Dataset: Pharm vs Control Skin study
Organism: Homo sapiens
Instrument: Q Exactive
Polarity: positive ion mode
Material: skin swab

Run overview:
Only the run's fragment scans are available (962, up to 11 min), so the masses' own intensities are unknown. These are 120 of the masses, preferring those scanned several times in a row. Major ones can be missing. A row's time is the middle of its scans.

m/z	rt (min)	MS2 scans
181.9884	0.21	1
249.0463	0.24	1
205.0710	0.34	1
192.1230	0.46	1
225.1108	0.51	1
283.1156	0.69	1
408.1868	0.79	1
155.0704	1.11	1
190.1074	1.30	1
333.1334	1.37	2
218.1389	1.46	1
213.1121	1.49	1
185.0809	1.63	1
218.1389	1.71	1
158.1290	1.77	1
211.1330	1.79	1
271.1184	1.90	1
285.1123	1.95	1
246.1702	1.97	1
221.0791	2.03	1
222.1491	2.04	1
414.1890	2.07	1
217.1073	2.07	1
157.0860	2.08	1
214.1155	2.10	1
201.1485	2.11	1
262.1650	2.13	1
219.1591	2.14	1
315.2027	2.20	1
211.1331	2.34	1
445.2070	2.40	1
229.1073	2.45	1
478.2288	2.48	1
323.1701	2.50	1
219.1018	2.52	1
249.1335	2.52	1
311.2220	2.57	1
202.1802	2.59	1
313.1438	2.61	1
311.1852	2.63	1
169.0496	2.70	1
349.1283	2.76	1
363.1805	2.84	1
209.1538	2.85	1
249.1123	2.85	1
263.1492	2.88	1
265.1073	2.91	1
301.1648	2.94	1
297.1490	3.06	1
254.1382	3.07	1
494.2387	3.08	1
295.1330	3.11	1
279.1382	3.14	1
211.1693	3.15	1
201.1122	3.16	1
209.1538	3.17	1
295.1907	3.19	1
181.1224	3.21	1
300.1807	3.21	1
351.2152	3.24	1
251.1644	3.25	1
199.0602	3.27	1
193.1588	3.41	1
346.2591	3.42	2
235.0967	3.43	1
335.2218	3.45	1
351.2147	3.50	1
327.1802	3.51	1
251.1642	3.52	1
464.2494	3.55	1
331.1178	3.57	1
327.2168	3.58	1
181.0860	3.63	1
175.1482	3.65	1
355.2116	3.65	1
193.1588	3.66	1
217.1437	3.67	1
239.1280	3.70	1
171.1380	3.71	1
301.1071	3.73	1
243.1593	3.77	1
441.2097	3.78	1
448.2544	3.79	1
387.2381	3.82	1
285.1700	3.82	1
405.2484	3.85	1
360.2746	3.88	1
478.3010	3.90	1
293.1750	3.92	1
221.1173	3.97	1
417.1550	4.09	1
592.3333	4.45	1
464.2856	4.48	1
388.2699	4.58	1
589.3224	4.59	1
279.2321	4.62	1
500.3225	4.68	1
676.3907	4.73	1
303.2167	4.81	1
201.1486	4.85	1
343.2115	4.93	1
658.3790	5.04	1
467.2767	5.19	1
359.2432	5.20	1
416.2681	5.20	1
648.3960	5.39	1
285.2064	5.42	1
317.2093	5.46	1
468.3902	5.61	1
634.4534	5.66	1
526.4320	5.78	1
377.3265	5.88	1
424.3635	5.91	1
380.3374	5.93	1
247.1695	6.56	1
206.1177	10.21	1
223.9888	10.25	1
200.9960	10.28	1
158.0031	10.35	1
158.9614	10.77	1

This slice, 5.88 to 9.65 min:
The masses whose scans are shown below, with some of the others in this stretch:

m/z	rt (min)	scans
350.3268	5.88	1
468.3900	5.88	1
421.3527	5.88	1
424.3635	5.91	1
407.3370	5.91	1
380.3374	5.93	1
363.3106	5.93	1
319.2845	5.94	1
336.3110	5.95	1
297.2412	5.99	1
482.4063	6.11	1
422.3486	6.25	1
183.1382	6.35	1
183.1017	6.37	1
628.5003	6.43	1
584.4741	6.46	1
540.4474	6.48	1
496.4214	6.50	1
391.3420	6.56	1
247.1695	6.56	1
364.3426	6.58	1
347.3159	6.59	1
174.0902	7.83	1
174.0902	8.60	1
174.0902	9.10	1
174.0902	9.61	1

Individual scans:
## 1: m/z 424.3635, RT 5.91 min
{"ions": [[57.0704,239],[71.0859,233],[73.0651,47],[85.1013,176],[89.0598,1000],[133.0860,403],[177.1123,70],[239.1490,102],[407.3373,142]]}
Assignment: [M+NH4]+ of C22H46O6; a weak lead is Laureth-5, CCCCCCCCCCCCOCCOCCOCCOCCOCCO or something close to it. Likely class: Organooxygen compounds.
Peaks: 57.0704 C4H9+; 71.0859 C5H11+; 73.0651 C4H9O+; 85.1013 C6H13+; 239.1490 C10H23O6+; 407.3373 C22H47O6+ loss of NH3

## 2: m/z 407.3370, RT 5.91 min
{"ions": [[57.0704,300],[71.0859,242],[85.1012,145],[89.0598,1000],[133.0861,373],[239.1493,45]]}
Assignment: Comes out with scan 1, and together they fit one molecule, C22H46O6, as [M+NH4]+ there and [M+H]+ here. [M+H]+ of Laureth-5 (C22H46O6); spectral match. C(O)COCCOCCOCCOCCOCCCCCCCCCCCC Chain isomers are possible.
Peaks: 57.0704 C4H9+; 71.0859 C5H11+; 85.1012 C6H13+; 239.1493 C10H23O6+

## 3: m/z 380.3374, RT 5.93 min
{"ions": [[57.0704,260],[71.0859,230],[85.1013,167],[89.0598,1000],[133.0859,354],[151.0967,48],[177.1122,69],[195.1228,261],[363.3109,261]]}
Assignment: Likely 3,6,9,12-Tetraoxatetracosan-1-ol, CCCCCCCCCCCCOCCOCCOCCOCCO or a close isomer (C20H42O5, [M+NH4]+).
Peaks: 57.0704 C4H9+; 71.0859 C5H11+; 85.1013 C6H13+; 151.0967 C6H15O4+; 195.1228 C8H19O5+; 363.3109 C20H43O5+ loss of NH3

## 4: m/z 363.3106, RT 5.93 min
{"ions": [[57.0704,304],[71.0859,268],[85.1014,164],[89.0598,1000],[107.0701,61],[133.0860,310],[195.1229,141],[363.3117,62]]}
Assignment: Elutes with scan 3, and the two masses fit one molecule, C20H42O5, as [M+NH4]+ there and [M+H]+ here. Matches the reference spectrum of 3,6,9,12-Tetraoxatetracosan-1-ol. Formula C20H42O5, ion [M+H]+, structure CCCCCCCCCCCCOCCOCCOCCOCCO. Chain, branch and double-bond positions are not determined.
Peaks: 57.0704 C4H9+; 71.0859 C5H11+; 85.1014 C6H13+; 107.0701 C4H11O3+; 195.1229 C8H19O5+; 363.3117 C20H43O5+ (precursor)

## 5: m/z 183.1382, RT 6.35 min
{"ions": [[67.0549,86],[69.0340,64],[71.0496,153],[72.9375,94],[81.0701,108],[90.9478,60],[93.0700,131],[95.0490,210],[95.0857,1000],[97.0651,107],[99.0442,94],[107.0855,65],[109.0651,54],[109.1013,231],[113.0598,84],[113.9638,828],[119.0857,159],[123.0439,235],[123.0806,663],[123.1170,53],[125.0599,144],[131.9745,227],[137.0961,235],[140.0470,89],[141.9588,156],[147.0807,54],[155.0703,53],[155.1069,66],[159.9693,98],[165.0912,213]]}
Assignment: Likely formula C11H18O2 ([M+H]+, ion C11H19O2+).
Peaks: 67.0549 C5H7+; 69.0340 C4H5O+; 71.0496 C4H7O+; 81.0701 C6H9+; 93.0700 C7H9+ loss of C4H10O2; 95.0490 C6H7O+ loss of C5H12O; 95.0857 C7H11+ loss of C4H8O2; 97.0651 C6H9O+ loss of C5H10O; 99.0442 C5H7O2+ loss of C6H12; 107.0855 C8H11+ loss of C3H8O2; 109.0651 C7H9O+ loss of C4H10O; 109.1013 C8H13+ loss of C3H6O2; 113.0598 C6H9O2+ loss of C5H10; 119.0857 C9H11+; 123.1170 C9H15+ loss of C2H4O2; 125.0599 C7H9O2+ loss of C4H10; 137.0961 C9H13O+ loss of C2H6O; 155.1069 C9H15O2+ loss of C2H4

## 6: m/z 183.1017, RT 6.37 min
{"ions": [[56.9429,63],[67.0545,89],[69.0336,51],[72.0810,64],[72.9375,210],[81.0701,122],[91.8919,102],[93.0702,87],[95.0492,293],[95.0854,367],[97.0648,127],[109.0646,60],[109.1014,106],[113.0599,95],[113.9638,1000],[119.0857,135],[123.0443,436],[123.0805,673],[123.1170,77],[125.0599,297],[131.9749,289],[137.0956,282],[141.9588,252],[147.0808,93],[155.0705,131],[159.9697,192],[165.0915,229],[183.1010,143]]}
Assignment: Likely formula C10H14O3 ([M+H]+, ion C10H15O3+).
Peaks: 67.0545 C5H7+; 69.0336 C4H5O+; 81.0701 C6H9+; 93.0702 C7H9+ loss of C3H6O3; 95.0492 C6H7O+ loss of C4H8O2; 95.0854 C7H11+ loss of C3H4O3; 97.0648 C6H9O+ loss of C4H6O2; 109.0646 C7H9O+ loss of C3H6O2; 109.1014 C8H13+ loss of C2H2O3; 113.0599 C6H9O2+ loss of C4H6O; 119.0857 C9H11+ loss of CH2O2 + H2O; 123.0443 C7H7O2+ loss of C3H8O; 125.0599 C7H9O2+ loss of C3H6O; 137.0956 C9H13O+ loss of CH2O2; 147.0808 C10H11O+ loss of 2 H2O; 155.0705 C8H11O3+ loss of C2H4; 165.0915 C10H13O2+ loss of H2O; 183.1010 C10H15O3+ (precursor)

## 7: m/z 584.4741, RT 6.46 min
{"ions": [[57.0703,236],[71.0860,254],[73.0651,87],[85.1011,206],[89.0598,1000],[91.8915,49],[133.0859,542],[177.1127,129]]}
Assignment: [M+NH4]+ of C30H62O9; a weak lead is CCCCCCCCCCCCCCOCCOCCOCCOCCOCCOCCOCCOCCO or something close to it. Likely class: Organooxygen compounds.
Peaks: 57.0703 C4H9+; 71.0860 C5H11+; 73.0651 C4H9O+; 85.1011 C6H13+; 89.0598 C4H9O2+; 133.0859 C6H13O3+; 177.1127 C8H17O4+

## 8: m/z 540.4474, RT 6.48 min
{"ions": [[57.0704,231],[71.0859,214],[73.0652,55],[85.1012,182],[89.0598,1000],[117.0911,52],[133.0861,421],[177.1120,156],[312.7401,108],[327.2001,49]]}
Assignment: [M+NH4]+ of C28H58O8; a weak lead is CCCCCCCCCCCCCCOCCOCCOCCOCCOCCOCCOCCO or something close to it. Likely class: Organooxygen compounds.
Peaks: 57.0704 C4H9+; 71.0859 C5H11+; 73.0652 C4H9O+; 85.1012 C6H13+; 117.0911 C6H13O2+
Ranked candidates for C28H58O8 [M+NH4]+: CCCCCCCCCCCCCCOCCOCCOCCOCCOCCOCCOCCO (41%); something else (59%)

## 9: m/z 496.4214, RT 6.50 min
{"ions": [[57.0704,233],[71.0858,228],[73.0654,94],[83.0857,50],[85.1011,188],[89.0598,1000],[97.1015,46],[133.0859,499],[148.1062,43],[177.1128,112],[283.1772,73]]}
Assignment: [M+NH4]+ of C26H54O7; a weak lead is 3,6,9,12,15,18-Hexaoxadotriacontan-1-ol, CCCCCCCCCCCCCCOCCOCCOCCOCCOCCOCCO or something close to it. Likely class: Organooxygen compounds.
Peaks: 57.0704 C4H9+; 71.0858 C5H11+; 73.0654 C4H9O+; 83.0857 C6H11+; 85.1011 C6H13+; 97.1015 C7H13+

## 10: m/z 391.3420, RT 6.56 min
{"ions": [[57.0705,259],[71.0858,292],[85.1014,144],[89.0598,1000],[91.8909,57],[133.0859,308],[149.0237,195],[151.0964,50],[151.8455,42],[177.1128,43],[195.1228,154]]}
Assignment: [M+H]+ of C22H46O5; a weak lead is 2-[2-[2-(2-tetradecoxyethoxy)ethoxy]ethoxy]ethanol, CCCCCCCCCCCCCCOCCOCCOCCOCCO or something close to it.
Peaks: 57.0705 C4H9+; 71.0858 C5H11+; 85.1014 C6H13+; 151.0964 C6H15O4+; 195.1228 C8H19O5+

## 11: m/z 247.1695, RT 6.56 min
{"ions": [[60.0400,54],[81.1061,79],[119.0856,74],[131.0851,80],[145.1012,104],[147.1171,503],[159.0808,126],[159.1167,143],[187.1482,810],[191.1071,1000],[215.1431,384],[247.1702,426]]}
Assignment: The ion is C16H23O2+. Likely class: Prenol lipids.
Peaks: 119.0856 C9H11+; 131.0851 C10H11+; 145.1012 C11H13+; 147.1171 C11H15+; 159.0808 C11H11O+ loss of C5H12O; 159.1167 C12H15+ loss of C4H8O2; 187.1482 C14H19+ loss of C2H4O2; 191.1071 C12H15O2+ loss of C4H8; 215.1431 C15H19O+ loss of CH4O; 247.1702 C16H23O2+ (precursor)

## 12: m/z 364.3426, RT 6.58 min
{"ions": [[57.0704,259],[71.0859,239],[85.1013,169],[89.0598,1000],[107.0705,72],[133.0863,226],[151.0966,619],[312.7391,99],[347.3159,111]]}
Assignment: [M+NH4]+ of C20H42O4; a weak lead is 2-[2-(2-tetradecoxyethoxy)ethoxy]ethanol, CCCCCCCCCCCCCCOCCOCCOCCO or something close to it.
Peaks: 57.0704 C4H9+; 71.0859 C5H11+; 85.1013 C6H13+; 107.0705 C4H11O3+; 151.0966 C6H15O4+; 347.3159 C20H43O4+ loss of NH3
Ranked candidates for C20H42O4 [M+NH4]+: 2-[2-(2-tetradecoxyethoxy)ethoxy]ethanol, CCCCCCCCCCCCCCOCCOCCOCCO (35%); something else (65%)

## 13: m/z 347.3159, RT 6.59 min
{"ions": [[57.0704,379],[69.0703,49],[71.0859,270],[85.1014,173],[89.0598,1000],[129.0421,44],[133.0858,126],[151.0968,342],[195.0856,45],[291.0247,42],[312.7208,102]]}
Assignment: Comes out with scan 12, and the two masses fit one molecule, C20H42O4, as [M+NH4]+ there and [M+H]+ here. [M+H]+ of C20H42O4; a weak lead is 2-[2-(2-tetradecoxyethoxy)ethoxy]ethanol, CCCCCCCCCCCCCCOCCOCCOCCO or something close to it. Likely class: Organooxygen compounds.
Peaks: 57.0704 C4H9+; 69.0703 C5H9+; 71.0859 C5H11+; 85.1014 C6H13+; 151.0968 C6H15O4+
Ranked candidates for C20H42O4 [M+H]+: 2-[2-(2-tetradecoxyethoxy)ethoxy]ethanol, CCCCCCCCCCCCCCOCCOCCOCCO (41%); something else (59%)

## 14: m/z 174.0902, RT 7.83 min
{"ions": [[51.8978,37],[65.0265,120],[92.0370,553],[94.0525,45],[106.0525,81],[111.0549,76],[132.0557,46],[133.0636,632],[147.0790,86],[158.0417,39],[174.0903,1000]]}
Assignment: Neutral losses: HCN to 147.0790. Fragments with one fitting formula: 132.0557 C7H6N3+.

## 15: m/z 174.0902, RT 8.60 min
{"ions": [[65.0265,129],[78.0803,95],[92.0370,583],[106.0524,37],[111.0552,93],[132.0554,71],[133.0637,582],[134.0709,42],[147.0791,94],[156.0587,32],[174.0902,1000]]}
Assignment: Neutral losses: HCN to 147.0791. Fragments with one fitting formula: 132.0554 C7H6N3+.

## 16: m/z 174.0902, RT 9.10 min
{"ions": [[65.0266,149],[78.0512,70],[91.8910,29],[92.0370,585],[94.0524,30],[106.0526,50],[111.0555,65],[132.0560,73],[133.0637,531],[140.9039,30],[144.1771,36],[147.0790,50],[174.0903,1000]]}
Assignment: Fragments with one fitting formula: 132.0560 C7H6N3+.

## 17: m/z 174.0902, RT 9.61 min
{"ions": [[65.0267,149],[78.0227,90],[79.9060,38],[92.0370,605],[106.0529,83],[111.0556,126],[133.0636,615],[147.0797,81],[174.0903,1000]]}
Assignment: Neutral losses: HCN to 147.0797.

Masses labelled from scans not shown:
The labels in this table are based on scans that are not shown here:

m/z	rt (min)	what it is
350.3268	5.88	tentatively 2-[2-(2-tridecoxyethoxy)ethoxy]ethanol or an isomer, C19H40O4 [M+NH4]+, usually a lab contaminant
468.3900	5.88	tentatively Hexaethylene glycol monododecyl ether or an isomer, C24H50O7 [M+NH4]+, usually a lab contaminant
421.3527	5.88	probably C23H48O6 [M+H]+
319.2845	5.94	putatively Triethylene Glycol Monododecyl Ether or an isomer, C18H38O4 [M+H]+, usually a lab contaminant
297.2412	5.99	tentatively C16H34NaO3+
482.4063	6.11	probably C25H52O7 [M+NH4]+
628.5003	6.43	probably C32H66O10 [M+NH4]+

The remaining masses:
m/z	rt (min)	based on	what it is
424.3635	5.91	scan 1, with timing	probably [M+NH4]+ of the molecule that gives 407.3370 (putatively Laureth-5 or an isomer), usually a lab contaminant
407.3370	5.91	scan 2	putatively Laureth-5 or an isomer, C22H46O6 [M+H]+, usually a lab contaminant
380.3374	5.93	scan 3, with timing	probably [M+NH4]+ of the molecule that gives 363.3106 (putatively 3,6,9,12-Tetraoxatetracosan-1-ol or an isomer), usually a lab contaminant
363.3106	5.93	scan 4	putatively 3,6,9,12-Tetraoxatetracosan-1-ol or an isomer, C20H42O5 [M+H]+, usually a lab contaminant
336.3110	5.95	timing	probably [M+NH4]+ of the molecule that gives 319.2845 (putatively Triethylene Glycol Monododecyl Ether or an isomer), usually a lab contaminant
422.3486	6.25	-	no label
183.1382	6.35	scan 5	probably C11H18O2 [M+H]+
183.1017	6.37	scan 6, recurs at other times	probably C10H14O3 [M+H]+ (perhaps background, or a peak's tail)
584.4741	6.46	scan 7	tentatively CCCCCCCCCCCCCCOCCOCCOCCOCCOCCOCCOCCOCCO or an isomer, C30H62O9 [M+NH4]+, usually a lab contaminant
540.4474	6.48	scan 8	tentatively CCCCCCCCCCCCCCOCCOCCOCCOCCOCCOCCOCCO or an isomer, C28H58O8 [M+NH4]+, usually a lab contaminant
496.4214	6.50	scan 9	tentatively 3,6,9,12,15,18-Hexaoxadotriacontan-1-ol or an isomer, C26H54O7 [M+NH4]+, usually a lab contaminant
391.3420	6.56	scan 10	tentatively 2-[2-[2-(2-tetradecoxyethoxy)ethoxy]ethoxy]ethanol or an isomer, C22H46O5 [M+H]+, usually a lab contaminant
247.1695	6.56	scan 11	C16H23O2+
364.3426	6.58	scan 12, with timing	probably [M+NH4]+ of the molecule that gives 347.3159 (tentatively 2-[2-(2-tetradecoxyethoxy)ethoxy]ethanol or an isomer), usually a lab contaminant
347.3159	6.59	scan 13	tentatively 2-[2-(2-tetradecoxyethoxy)ethoxy]ethanol or an isomer, C20H42O4 [M+H]+, usually a lab contaminant
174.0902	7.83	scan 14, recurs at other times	no label (perhaps background, or a peak's tail)
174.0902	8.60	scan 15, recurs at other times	no label (perhaps background, or a peak's tail)
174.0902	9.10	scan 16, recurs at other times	no label (perhaps background, or a peak's tail)
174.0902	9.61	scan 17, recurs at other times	no label (perhaps background, or a peak's tail)

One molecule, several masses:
- At 5.91 min, 2 masses probably come from one molecule, putatively Laureth-5 or an isomer (C22H46O6), usually a lab contaminant: 407.3370 [M+H]+ and 424.3635 [M+NH4]+.
- At 5.93 min, 2 masses probably come from one molecule, putatively 3,6,9,12-Tetraoxatetracosan-1-ol or an isomer (C20H42O5), usually a lab contaminant: 363.3106 [M+H]+ and 380.3374 [M+NH4]+.
- At 5.94 min, 2 masses probably come from one molecule, putatively Triethylene Glycol Monododecyl Ether or an isomer (C18H38O4), usually a lab contaminant: 319.2845 [M+H]+ and 336.3110 [M+NH4]+.
- At 6.59 min, 2 masses probably come from one molecule, tentatively 2-[2-(2-tetradecoxyethoxy)ethoxy]ethanol or an isomer (C20H42O4), usually a lab contaminant: 347.3159 [M+H]+ and 364.3426 [M+NH4]+.